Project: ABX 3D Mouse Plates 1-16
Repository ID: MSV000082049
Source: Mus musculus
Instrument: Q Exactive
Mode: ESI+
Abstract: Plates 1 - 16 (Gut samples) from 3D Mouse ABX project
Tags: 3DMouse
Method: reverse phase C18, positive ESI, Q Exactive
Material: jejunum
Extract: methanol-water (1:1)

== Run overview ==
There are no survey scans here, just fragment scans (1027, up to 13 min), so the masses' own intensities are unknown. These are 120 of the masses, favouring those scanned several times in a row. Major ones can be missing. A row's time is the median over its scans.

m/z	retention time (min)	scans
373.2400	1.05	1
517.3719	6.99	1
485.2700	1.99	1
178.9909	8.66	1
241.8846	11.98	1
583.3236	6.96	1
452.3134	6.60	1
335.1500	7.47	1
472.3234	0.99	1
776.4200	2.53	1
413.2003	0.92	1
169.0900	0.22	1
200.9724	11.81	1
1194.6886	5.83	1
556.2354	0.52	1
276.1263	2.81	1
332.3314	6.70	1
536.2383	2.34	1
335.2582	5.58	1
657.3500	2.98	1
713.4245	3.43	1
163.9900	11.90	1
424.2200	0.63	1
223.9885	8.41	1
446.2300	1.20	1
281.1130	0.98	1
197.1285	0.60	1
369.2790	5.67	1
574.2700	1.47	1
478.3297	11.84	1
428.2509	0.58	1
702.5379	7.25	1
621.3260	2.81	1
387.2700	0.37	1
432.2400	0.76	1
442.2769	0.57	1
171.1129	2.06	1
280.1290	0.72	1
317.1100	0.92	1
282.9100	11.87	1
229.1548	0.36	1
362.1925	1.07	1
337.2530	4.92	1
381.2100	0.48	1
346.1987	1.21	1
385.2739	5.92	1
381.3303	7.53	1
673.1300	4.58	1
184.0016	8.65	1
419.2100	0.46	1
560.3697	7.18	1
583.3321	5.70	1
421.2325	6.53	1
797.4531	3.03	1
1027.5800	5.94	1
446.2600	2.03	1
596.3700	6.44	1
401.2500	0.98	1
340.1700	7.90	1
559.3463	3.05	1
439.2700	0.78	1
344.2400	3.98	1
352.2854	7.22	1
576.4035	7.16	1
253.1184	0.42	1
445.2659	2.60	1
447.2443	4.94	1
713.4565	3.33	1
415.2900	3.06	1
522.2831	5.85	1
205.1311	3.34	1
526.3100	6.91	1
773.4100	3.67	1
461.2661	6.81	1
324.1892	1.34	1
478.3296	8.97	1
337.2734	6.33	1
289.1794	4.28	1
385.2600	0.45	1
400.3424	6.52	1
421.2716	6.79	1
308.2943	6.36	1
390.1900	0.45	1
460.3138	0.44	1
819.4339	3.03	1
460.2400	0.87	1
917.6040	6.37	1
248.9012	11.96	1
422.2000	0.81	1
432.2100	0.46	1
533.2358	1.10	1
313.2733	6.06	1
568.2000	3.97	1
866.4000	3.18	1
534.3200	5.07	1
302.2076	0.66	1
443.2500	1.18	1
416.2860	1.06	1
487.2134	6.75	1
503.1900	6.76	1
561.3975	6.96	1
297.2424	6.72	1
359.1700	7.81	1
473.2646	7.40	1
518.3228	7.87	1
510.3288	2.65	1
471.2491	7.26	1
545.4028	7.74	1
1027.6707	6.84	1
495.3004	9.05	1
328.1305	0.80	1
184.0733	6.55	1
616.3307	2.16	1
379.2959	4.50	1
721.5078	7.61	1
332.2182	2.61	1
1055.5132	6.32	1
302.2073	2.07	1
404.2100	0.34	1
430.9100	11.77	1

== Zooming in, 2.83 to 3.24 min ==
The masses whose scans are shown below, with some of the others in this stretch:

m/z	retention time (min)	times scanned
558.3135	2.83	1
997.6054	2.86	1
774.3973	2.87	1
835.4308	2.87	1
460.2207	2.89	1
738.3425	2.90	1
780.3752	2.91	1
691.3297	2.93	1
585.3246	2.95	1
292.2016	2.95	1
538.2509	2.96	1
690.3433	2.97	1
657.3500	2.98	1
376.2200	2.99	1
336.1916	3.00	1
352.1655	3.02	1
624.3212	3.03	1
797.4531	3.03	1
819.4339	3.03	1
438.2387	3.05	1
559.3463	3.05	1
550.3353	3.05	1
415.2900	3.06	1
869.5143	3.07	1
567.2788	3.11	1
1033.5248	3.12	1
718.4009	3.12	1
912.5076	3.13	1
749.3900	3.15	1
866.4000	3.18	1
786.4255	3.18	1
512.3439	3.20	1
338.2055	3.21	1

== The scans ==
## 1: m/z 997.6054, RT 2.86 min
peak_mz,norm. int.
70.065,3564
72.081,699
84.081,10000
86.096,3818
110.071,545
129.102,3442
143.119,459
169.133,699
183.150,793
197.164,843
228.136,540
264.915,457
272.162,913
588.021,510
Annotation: Ion formula probably C45H81N12O13+.
Peak assignments:
  70.065: C4H8N+
  72.081: C4H10N+
  84.081: C5H10N+
  86.096: C5H12N+
  110.071: C5H8N3+
  143.119: C7H15N2O+
  169.133: C9H17N2O+
  183.150: C10H19N2O+
  197.164: C11H21N2O+

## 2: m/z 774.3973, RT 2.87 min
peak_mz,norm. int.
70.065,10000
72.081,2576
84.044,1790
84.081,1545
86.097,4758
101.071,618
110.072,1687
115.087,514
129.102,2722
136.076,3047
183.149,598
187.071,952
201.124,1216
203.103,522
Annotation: By mass alone: 136.076 C8H10NO+, 115.087 C5H11N2O+, 110.072 C5H8N3+, 101.071 C4H9N2O+, 86.097 C5H12N+, 84.081 C5H10N+, 84.044 C4H6NO+, 72.081 C4H10N+, 70.065 C4H8N+.

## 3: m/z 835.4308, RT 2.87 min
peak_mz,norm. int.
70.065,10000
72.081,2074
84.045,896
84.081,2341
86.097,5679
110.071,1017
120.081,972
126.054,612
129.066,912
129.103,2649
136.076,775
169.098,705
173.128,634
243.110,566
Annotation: C40H60N8NaO10+; most likely C20H30N4O5 as [2M+Na]+. No structure assigned. This ion alone may not settle the call.
Peak assignments:
  70.065: C4H8N+
  72.081: C4H10N+
  84.045: C4H6NO+
  84.081: C5H10N+
  86.097: C5H12N+
  110.071: C5H8N3+
  120.081: C8H10N+
  126.054: C6H8NO2+
  129.066: C5H9N2O2+
  136.076: C8H10NO+
  169.098: C8H13N2O2+
  173.128: C8H17N2O2+

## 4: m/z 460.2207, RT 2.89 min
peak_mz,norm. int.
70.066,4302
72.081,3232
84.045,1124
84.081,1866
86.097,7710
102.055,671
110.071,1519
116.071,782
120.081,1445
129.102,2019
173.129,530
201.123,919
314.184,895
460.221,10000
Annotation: C25H31N3NaO4+; most likely C25H31N3O4 as [M+Na]+. No structure assigned.
Structure candidates for C25H31N3O4 [M+Na]+, most likely first:
  Dicoumaroyl Spermidine, O=C(C=Cc1ccc(O)cc1)NCCCCNCCCNC(=O)C=Cc1ccc(O)cc1 (0.14)
  O=C1CC(c2ccc(O)cc2)NCCCN(C(=O)C=Cc2ccc(O)cc2)CCCCN1 (0.13)
  Lunarine, O=C1CCC23C=CC(=O)NCCCCNCCCNC(=O)C=Cc4ccc(c2c4)OC3C1 (0.08)
  none of these (0.65)
Peak assignments:
  70.066: C4H8N+
  72.081: C4H10N+
  84.045: C4H6NO+
  84.081: C5H10N+
  86.097: C5H12N+
  102.055: C4H8NO2+
  110.071: C5H8N3+
  116.071: C5H10NO2+
  120.081: C8H10N+
  173.129: C8H17N2O2+
  201.123: C9H17N2O3+
  314.184: C16H25N3NaO2+
  460.221: C25H31N3NaO4+ (precursor)

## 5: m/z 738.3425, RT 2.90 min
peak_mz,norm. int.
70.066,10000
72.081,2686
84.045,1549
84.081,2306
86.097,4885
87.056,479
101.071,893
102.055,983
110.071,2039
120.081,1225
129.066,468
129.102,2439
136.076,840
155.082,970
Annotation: Ion formula probably C34H49N7NaO10+. This ion alone may not settle the call.
Peak assignments:
  70.066: C4H8N+
  72.081: C4H10N+
  84.045: C4H6NO+
  84.081: C5H10N+
  86.097: C5H12N+
  87.056: C3H7N2O+
  101.071: C4H9N2O+
  102.055: C4H8NO2+
  110.071: C5H8N3+
  120.081: C8H10N+
  129.066: C5H9N2O2+
  136.076: C8H10NO+
  155.082: C7H11N2O2+

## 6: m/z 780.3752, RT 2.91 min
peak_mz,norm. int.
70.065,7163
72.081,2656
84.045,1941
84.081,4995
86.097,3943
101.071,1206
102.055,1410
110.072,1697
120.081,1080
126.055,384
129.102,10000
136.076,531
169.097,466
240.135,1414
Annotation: By mass alone: 136.076 C8H10NO+, 120.081 C8H10N+, 102.055 C4H8NO2+, 101.071 C4H9N2O+, 86.097 C5H12N+, 84.081 C5H10N+, 84.045 C4H6NO+, 72.081 C4H10N+, 70.065 C4H8N+.

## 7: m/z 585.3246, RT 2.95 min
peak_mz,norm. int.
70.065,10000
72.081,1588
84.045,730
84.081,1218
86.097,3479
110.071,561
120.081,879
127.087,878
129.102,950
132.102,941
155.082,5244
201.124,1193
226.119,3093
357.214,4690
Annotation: C26H45N6O9+; most likely C26H44N6O9 as [M+H]+. No structure assigned. Likely class: Polypeptides.
Peak assignments:
  70.065: C4H8N+
  72.081: C4H10N+
  84.045: C4H6NO+
  84.081: C5H10N+
  86.097: C5H12N+
  110.071: C5H8N3+
  120.081: C8H10N+
  127.087: C6H11N2O+
  132.102: C6H14NO2+
  155.082: C7H11N2O2+
  201.124: C9H17N2O3+
  226.119: C10H16N3O3+

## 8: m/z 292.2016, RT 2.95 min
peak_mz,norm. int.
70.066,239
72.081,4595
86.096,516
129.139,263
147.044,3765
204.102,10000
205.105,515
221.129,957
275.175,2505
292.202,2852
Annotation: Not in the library, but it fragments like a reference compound (NCCCCNCCCNC(=O)C=Cc1ccccc1) offset by +15.9949 = +O. 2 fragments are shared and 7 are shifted. Formula C16H25N3O2, [M+H]+. Most simply an extra oxygen (hydroxylated or oxidized form), position undetermined.
Peak assignments:
  72.081: C4H10N+
  147.044: C9H7O2+
  204.102: C12H14NO2+ (C4H12N2 lost)
  221.129: C12H17N2O2+ (C4H9N lost)
  275.175: C16H23N2O2+ (NH3 lost)
  292.202: C16H26N3O2+ (precursor)

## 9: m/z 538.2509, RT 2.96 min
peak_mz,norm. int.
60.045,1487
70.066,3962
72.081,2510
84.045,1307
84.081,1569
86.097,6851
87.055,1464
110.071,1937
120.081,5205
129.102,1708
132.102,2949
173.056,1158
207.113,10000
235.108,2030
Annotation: C24H36N5O9+; most likely C24H35N5O9 as [M+H]+. No structure assigned. Likely class: Polypeptides.
Structure candidates for C24H35N5O9 [M+H]+, most likely first:
  CC(C)CC(NC(=O)C(CC(=O)O)NC(=O)CNC(=O)C(Cc1ccccc1)NC(=O)C(N)CO)C(=O)O (in silico) (0.10)
  CCC(C)C(NC(=O)C(CC(=O)O)NC(=O)CNC(=O)C(Cc1ccccc1)NC(=O)C(N)CO)C(=O)O (in silico) (0.03)
  none of these (0.87)
Peak assignments:
  60.045: C2H6NO+
  70.066: C4H8N+
  72.081: C4H10N+
  84.045: C4H6NO+
  84.081: C5H10N+
  86.097: C5H12N+
  87.055: C3H7N2O+
  110.071: C5H8N3+
  120.081: C8H10N+
  132.102: C6H14NO2+
  173.056: C6H9N2O4+
  207.113: C11H15N2O2+
  235.108: C12H15N2O3+

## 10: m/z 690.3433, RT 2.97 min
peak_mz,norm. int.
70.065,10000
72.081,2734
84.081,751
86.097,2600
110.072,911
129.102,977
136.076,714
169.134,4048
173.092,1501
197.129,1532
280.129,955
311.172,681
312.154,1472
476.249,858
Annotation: C32H48N7O10+; most likely C32H47N7O10 as [M+H]+. No structure assigned. Likely class: Carboxylic acids and derivatives.
Structure candidates for C32H47N7O10 [M+H]+, most likely first:
  CC(C)C(N)C(=O)NC(CC(=O)O)C(=O)N1CCCC1C(=O)NC(C(=O)NC(CC(N)=O)C(=O)NC(Cc1ccccc1)C(=O)O)C(C)C (in silico) (0.21)
  none of these (0.79)
Peak assignments:
  70.065: C4H8N+
  72.081: C4H10N+
  84.081: C5H10N+
  86.097: C5H12N+
  110.072: C5H8N3+
  136.076: C8H10NO+
  169.134: C9H17N2O+
  173.092: C7H13N2O3+
  197.129: C10H17N2O2+
  280.129: C13H18N3O4+

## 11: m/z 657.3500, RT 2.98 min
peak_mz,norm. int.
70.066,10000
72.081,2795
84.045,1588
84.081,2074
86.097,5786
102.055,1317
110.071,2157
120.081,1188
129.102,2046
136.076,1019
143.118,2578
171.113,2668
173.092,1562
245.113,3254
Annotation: Ion formula probably C29H49N6O11+.
Peak assignments:
  70.066: C4H8N+
  72.081: C4H10N+
  84.045: C4H6NO+
  84.081: C5H10N+
  86.097: C5H12N+
  102.055: C4H8NO2+
  110.071: C5H8N3+
  120.081: C8H10N+
  136.076: C8H10NO+
  143.118: C7H15N2O+
  171.113: C8H15N2O2+
  173.092: C7H13N2O3+
  245.113: C10H17N2O5+

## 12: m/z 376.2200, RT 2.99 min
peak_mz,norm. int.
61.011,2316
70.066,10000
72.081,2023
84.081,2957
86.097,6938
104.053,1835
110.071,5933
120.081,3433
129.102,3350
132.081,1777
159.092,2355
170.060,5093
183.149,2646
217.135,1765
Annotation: By mass alone: 159.092 C10H11N2+, 132.081 C9H10N+, 120.081 C8H10N+, 110.071 C5H8N3+, 86.097 C5H12N+, 84.081 C5H10N+, 72.081 C4H10N+, 70.066 C4H8N+.

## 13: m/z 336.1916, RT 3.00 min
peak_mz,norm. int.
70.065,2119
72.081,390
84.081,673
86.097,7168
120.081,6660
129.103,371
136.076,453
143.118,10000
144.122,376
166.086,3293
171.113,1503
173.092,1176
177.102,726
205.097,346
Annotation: [M+H]+ of C17H25N3O4; a weak lead is Gly-Leu-Phe, CC(C)CC(NC(=O)CN)C(=O)NC(Cc1ccccc1)C(=O)O or something close to it.
Structure candidates for C17H25N3O4 [M+H]+, most likely first:
  Gly-Leu-Phe, CC(C)CC(NC(=O)CN)C(=O)NC(Cc1ccccc1)C(=O)O (0.29)
  Gly-Phe-Leu, CC(C)CC(NC(=O)C(Cc1ccccc1)NC(=O)CN)C(=O)O (0.05)
  Gly-Phe-Ile, CCC(C)C(NC(=O)C(Cc1ccccc1)NC(=O)CN)C(=O)O (0.05)
  Gly-Ile-Phe, CCC(C)C(NC(=O)CN)C(=O)NC(Cc1ccccc1)C(=O)O (0.05)
  none of these (0.56)
Peak assignments:
  70.065: C4H8N+
  84.081: C5H10N+
  86.097: C5H12N+
  120.081: C8H10N+
  136.076: C8H10NO+
  143.118: C7H15N2O+
  166.086: C9H12NO2+
  171.113: C8H15N2O2+
  173.092: C7H13N2O3+
  177.102: C10H13N2O+

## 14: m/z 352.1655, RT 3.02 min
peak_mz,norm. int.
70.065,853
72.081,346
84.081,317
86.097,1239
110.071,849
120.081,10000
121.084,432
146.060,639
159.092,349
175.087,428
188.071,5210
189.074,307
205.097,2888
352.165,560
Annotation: [M+H]+, C20H21N3O3, NC(Cc1ccccc1)C(=O)NC(Cc1c[nH]c2ccccc12)C(=O)O, H-phe-trp-oh [level 2]. Compound class: Organic acids and derivatives / Carboxylic acids and derivatives.
Peak assignments:
  70.065: C4H8N+
  72.081: C4H10N+
  84.081: C5H10N+
  86.097: C5H12N+
  110.071: C5H8N3+
  120.081: C8H10N+ phenylalanine immonium
  146.060: C9H8NO+
  159.092: C10H11N2+ tryptophan immonium
  175.087: C10H11N2O+
  188.071: C11H10NO2+ (piece *C(Cc1c[nH]c2ccccc12)C(=O)O)
  205.097: C11H13N2O2+ (piece *NC(Cc1c[nH]c2ccccc12)C(=O)O)
  352.165: C20H22N3O3+ (precursor)

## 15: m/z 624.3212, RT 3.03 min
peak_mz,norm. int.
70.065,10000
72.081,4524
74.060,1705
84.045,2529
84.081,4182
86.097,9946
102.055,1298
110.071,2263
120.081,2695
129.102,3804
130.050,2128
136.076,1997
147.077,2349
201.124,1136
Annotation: By mass alone: 147.077 C5H11N2O3+, 136.076 C8H10NO+, 130.050 C5H8NO3+, 120.081 C8H10N+, 110.071 C5H8N3+, 102.055 C4H8NO2+, 86.097 C5H12N+, 84.081 C5H10N+, 84.045 C4H6NO+, 74.060 C3H8NO+, 72.081 C4H10N+, 70.065 C4H8N+.

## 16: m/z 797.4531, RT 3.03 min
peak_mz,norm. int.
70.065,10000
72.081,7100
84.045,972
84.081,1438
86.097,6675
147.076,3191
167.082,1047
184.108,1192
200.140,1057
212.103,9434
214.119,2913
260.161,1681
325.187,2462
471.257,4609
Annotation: C35H61N10O11+; most likely C35H60N10O11 as [M+H]+. No structure assigned. Likely class: Polypeptides.
Peak assignments:
  70.065: C4H8N+
  72.081: C4H10N+
  84.045: C4H6NO+
  84.081: C5H10N+
  86.097: C5H12N+
  147.076: C5H11N2O3+
  167.082: C8H11N2O2+
  184.108: C8H14N3O2+
  200.140: C9H18N3O2+
  212.103: C9H14N3O3+
  214.119: C9H16N3O3+
  260.161: C11H22N3O4+

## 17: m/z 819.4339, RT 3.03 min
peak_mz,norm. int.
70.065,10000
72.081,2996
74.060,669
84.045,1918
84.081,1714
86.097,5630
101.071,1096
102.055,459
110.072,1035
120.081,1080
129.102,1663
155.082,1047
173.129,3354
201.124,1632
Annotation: Comes out with scan 16, and together they fit one molecule, C35H60N10O11, as [M+H]+ there and [M+Na]+ here. So this ion is probably C35H60N10NaO11+.
Peak assignments:
  70.065: C4H8N+
  72.081: C4H10N+
  74.060: C3H8NO+
  84.045: C4H6NO+
  84.081: C5H10N+
  86.097: C5H12N+
  101.071: C4H9N2O+
  102.055: C4H8NO2+
  110.072: C5H8N3+
  120.081: C8H10N+
  155.082: C7H11N2O2+
  173.129: C8H17N2O2+
  201.124: C9H17N2O3+

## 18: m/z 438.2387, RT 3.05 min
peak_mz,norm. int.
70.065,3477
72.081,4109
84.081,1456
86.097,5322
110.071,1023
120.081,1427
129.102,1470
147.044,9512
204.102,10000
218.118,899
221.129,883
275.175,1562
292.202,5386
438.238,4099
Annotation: [M+H]+ of C25H31N3O4; best candidate, uncertain: Dicoumaroyl Spermidine, O=C(C=Cc1ccc(O)cc1)NCCCCNCCCNC(=O)C=Cc1ccc(O)cc1.
Structure candidates for C25H31N3O4 [M+H]+, most likely first:
  Dicoumaroyl Spermidine, O=C(C=Cc1ccc(O)cc1)NCCCCNCCCNC(=O)C=Cc1ccc(O)cc1 (0.51)
  O=C1CC(c2ccc(O)cc2)NCCCN(C(=O)C=Cc2ccc(O)cc2)CCCCN1 (0.09)
  O=C1CC(c2ccc(O)cc2)NCCCCN(C(=O)C=Cc2ccc(O)cc2)CCCN1 (in silico) (0.03)
  none of these (0.37)
Peak assignments:
  70.065: C4H8N+
  72.081: C4H10N+
  84.081: C5H10N+
  86.097: C5H12N+
  110.071: C5H8N3+
  120.081: C8H10N+
  147.044: C9H7O2+
  204.102: C12H14NO2+
  218.118: C13H16NO2+
  221.129: C12H17N2O2+
  275.175: C16H23N2O2+
  292.202: C16H26N3O2+
  438.238: C25H32N3O4+ (precursor)

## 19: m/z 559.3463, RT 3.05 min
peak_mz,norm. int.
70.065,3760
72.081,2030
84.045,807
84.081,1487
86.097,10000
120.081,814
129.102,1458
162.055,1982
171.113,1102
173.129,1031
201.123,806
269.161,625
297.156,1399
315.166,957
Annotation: C25H47N6O8+; most likely C25H46N6O8 as [M+H]+. No structure assigned.
Peak assignments:
  70.065: C4H8N+
  72.081: C4H10N+
  84.045: C4H6NO+
  84.081: C5H10N+
  86.097: C5H12N+
  120.081: C8H10N+
  162.055: C9H8NO2+
  171.113: C8H15N2O2+
  173.129: C8H17N2O2+
  201.123: C9H17N2O3+
  269.161: C12H21N4O3+
  315.166: C13H23N4O5+

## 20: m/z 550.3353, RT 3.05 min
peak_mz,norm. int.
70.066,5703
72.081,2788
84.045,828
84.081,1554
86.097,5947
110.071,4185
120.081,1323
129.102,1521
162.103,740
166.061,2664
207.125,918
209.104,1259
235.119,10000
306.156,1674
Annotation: C26H44N7O6+; most likely C26H43N7O6 as [M+H]+. No structure assigned. Likely class: Polypeptides.
Peak assignments:
  70.066: C4H8N+
  72.081: C4H10N+
  84.045: C4H6NO+
  84.081: C5H10N+
  86.097: C5H12N+
  110.071: C5H8N3+
  120.081: C8H10N+
  162.103: C9H12N3+
  166.061: C7H8N3O2+
  207.125: C10H15N4O+
  209.104: C9H13N4O2+
  235.119: C11H15N4O2+
  306.156: C14H20N5O3+

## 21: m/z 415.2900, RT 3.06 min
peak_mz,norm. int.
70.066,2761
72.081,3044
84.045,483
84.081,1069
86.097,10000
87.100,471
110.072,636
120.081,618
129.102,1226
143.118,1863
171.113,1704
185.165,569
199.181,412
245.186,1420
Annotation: [M+H]+ of C20H38N4O5; a weak lead is CC(C)CC(NC(=O)C(CC(C)C)NC(=O)C(NC(=O)C(C)N)C(C)C)C(=O)O or something close to it. Likely class: Polypeptides.
Peak assignments:
  70.066: C4H8N+
  72.081: C4H10N+
  84.045: C4H6NO+
  84.081: C5H10N+
  86.097: C5H12N+
  110.072: C5H8N3+
  120.081: C8H10N+
  143.118: C7H15N2O+
  171.113: C8H15N2O2+
  185.165: C10H21N2O+
  199.181: C11H23N2O+
  245.186: C12H25N2O3+

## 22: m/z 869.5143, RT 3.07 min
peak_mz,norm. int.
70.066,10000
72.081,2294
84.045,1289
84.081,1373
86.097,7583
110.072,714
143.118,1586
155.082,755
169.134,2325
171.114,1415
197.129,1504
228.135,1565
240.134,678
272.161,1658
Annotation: By mass alone: 169.134 C9H17N2O+, 155.082 C7H11N2O2+, 143.118 C7H15N2O+, 110.072 C5H8N3+, 86.097 C5H12N+, 84.081 C5H10N+, 84.045 C4H6NO+, 72.081 C4H10N+, 70.066 C4H8N+.

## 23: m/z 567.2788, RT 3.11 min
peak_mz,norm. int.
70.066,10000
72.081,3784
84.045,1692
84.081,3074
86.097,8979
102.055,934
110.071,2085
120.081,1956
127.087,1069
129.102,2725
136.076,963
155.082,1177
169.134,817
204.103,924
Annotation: By mass alone: 169.134 C9H17N2O+, 155.082 C7H11N2O2+, 136.076 C8H10NO+, 127.087 C6H11N2O+, 120.081 C8H10N+, 110.071 C5H8N3+, 102.055 C4H8NO2+, 86.097 C5H12N+, 84.081 C5H10N+, 84.045 C4H6NO+, 72.081 C4H10N+, 70.066 C4H8N+.

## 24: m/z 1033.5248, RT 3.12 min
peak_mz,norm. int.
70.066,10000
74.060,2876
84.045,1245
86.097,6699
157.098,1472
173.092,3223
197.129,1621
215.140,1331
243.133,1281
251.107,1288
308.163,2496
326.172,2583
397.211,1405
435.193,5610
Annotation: By mass alone: 173.092 C7H13N2O3+, 86.097 C5H12N+, 84.045 C4H6NO+, 74.060 C3H8NO+, 70.066 C4H8N+.

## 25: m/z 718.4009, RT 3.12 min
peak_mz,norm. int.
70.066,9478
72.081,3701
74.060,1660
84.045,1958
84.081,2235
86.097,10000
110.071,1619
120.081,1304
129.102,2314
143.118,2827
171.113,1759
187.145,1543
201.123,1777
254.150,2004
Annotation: Ion formula probably C31H56N7O12+.
Peak assignments:
  70.066: C4H8N+
  72.081: C4H10N+
  74.060: C3H8NO+
  84.045: C4H6NO+
  84.081: C5H10N+
  86.097: C5H12N+
  110.071: C5H8N3+
  120.081: C8H10N+
  143.118: C7H15N2O+
  171.113: C8H15N2O2+
  187.145: C9H19N2O2+
  201.123: C9H17N2O3+
  254.150: C12H20N3O3+

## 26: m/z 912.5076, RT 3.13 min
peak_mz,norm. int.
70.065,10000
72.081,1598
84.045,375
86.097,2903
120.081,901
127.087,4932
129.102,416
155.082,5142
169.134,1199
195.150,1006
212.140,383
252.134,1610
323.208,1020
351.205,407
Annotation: By mass alone: 169.134 C9H17N2O+, 155.082 C7H11N2O2+, 127.087 C6H11N2O+, 120.081 C8H10N+, 86.097 C5H12N+, 72.081 C4H10N+, 70.065 C4H8N+.

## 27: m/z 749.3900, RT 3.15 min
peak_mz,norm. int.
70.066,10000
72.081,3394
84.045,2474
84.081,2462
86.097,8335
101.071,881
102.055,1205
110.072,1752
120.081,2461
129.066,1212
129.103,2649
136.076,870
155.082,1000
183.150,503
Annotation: By mass alone: 155.082 C7H11N2O2+, 136.076 C8H10NO+, 129.066 C5H9N2O2+, 120.081 C8H10N+, 102.055 C4H8NO2+, 101.071 C4H9N2O+, 86.097 C5H12N+, 84.081 C5H10N+, 84.045 C4H6NO+, 72.081 C4H10N+, 70.066 C4H8N+.

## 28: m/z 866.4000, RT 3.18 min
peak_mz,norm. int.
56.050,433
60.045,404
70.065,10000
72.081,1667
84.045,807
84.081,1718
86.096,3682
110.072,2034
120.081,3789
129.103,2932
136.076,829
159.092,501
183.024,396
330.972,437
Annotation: C41H56N9O12+; most likely C41H55N9O12 as [M+H]+. No structure assigned. This scan alone may not settle the call.
Peak assignments:
  56.050: C3H6N+
  60.045: C2H6NO+
  70.065: C4H8N+
  72.081: C4H10N+
  84.045: C4H6NO+
  84.081: C5H10N+
  86.096: C5H12N+
  110.072: C5H8N3+
  120.081: C8H10N+
  136.076: C8H10NO+
  159.092: C10H11N2+

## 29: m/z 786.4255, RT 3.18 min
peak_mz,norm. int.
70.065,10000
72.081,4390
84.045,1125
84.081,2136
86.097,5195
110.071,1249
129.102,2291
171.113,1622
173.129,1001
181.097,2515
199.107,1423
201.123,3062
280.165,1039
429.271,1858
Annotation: By mass alone: 173.129 C8H17N2O2+, 171.113 C8H15N2O2+, 110.071 C5H8N3+, 86.097 C5H12N+, 84.081 C5H10N+, 84.045 C4H6NO+, 72.081 C4H10N+, 70.065 C4H8N+.

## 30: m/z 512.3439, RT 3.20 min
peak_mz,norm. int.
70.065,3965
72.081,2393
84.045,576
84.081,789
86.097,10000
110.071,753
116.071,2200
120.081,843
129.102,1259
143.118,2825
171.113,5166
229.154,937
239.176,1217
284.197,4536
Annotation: C25H46N5O6+; most likely C25H45N5O6 as [M+H]+. No structure assigned.
Peak assignments:
  70.065: C4H8N+
  72.081: C4H10N+
  84.045: C4H6NO+
  84.081: C5H10N+
  86.097: C5H12N+
  110.071: C5H8N3+
  116.071: C5H10NO2+
  120.081: C8H10N+
  143.118: C7H15N2O+
  171.113: C8H15N2O2+
  229.154: C11H21N2O3+
  239.176: C13H23N2O2+
  284.197: C14H26N3O3+

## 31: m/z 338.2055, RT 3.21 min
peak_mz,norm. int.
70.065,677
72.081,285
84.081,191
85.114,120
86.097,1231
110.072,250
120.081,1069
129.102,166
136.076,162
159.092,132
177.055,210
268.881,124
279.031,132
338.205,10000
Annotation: By mass alone: 136.076 C8H10NO+, 120.081 C8H10N+, 110.072 C5H8N3+, 86.097 C5H12N+, 84.081 C5H10N+, 72.081 C4H10N+, 70.065 C4H8N+. Candidate ion formulas, none certain: C15H29N3NaO4+, score 0.12.

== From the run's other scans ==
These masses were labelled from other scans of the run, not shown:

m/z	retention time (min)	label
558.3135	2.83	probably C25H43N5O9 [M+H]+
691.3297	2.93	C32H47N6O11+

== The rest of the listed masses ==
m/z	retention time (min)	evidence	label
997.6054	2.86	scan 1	tentatively C45H81N12O13+
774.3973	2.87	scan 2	unknown
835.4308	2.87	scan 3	probably C20H30N4O5 [2M+Na]+
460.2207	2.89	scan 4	probably C25H31N3O4 [M+Na]+
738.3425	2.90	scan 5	tentatively C34H49N7NaO10+
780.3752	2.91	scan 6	unknown
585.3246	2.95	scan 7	probably C26H44N6O9 [M+H]+
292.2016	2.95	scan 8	probably C16H25N3O2 [M+H]+
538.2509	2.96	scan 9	probably C24H35N5O9 [M+H]+
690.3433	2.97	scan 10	probably C32H47N7O10 [M+H]+
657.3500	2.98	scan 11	tentatively C29H49N6O11+
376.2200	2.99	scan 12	unknown
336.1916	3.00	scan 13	tentatively Gly-Leu-Phe or an isomer, C17H25N3O4 [M+H]+
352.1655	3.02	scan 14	putatively H-phe-trp-oh, C20H21N3O3 [M+H]+
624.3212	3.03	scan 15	unknown
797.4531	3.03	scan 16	probably C35H60N10O11 [M+H]+
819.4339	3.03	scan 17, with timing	probably [M+Na]+ of the molecule that gives 797.4531 (C35H60N10O11)
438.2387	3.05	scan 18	tentatively Dicoumaroyl Spermidine, C25H31N3O4 [M+H]+
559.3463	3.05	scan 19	probably C25H46N6O8 [M+H]+
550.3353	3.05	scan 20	probably C26H43N7O6 [M+H]+
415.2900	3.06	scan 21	tentatively CC(C)CC(NC(=O)C(CC(C)C)NC(=O)C(NC(=O)C(C)N)C(C)C)C(=O)O or an isomer, C20H38N4O5 [M+H]+
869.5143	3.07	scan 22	unknown
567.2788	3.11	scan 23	unknown
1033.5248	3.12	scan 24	unknown
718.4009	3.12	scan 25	tentatively C31H56N7O12+
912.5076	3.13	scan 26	unknown
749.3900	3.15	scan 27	unknown
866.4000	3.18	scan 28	probably C41H55N9O12 [M+H]+
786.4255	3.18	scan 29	unknown
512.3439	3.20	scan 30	probably C25H45N5O6 [M+H]+
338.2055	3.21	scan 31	unknown

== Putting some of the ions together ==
- At 3.03 min, 2 masses probably come from one molecule, C35H60N10O11: 797.4531 [M+H]+ and 819.4339 [M+Na]+.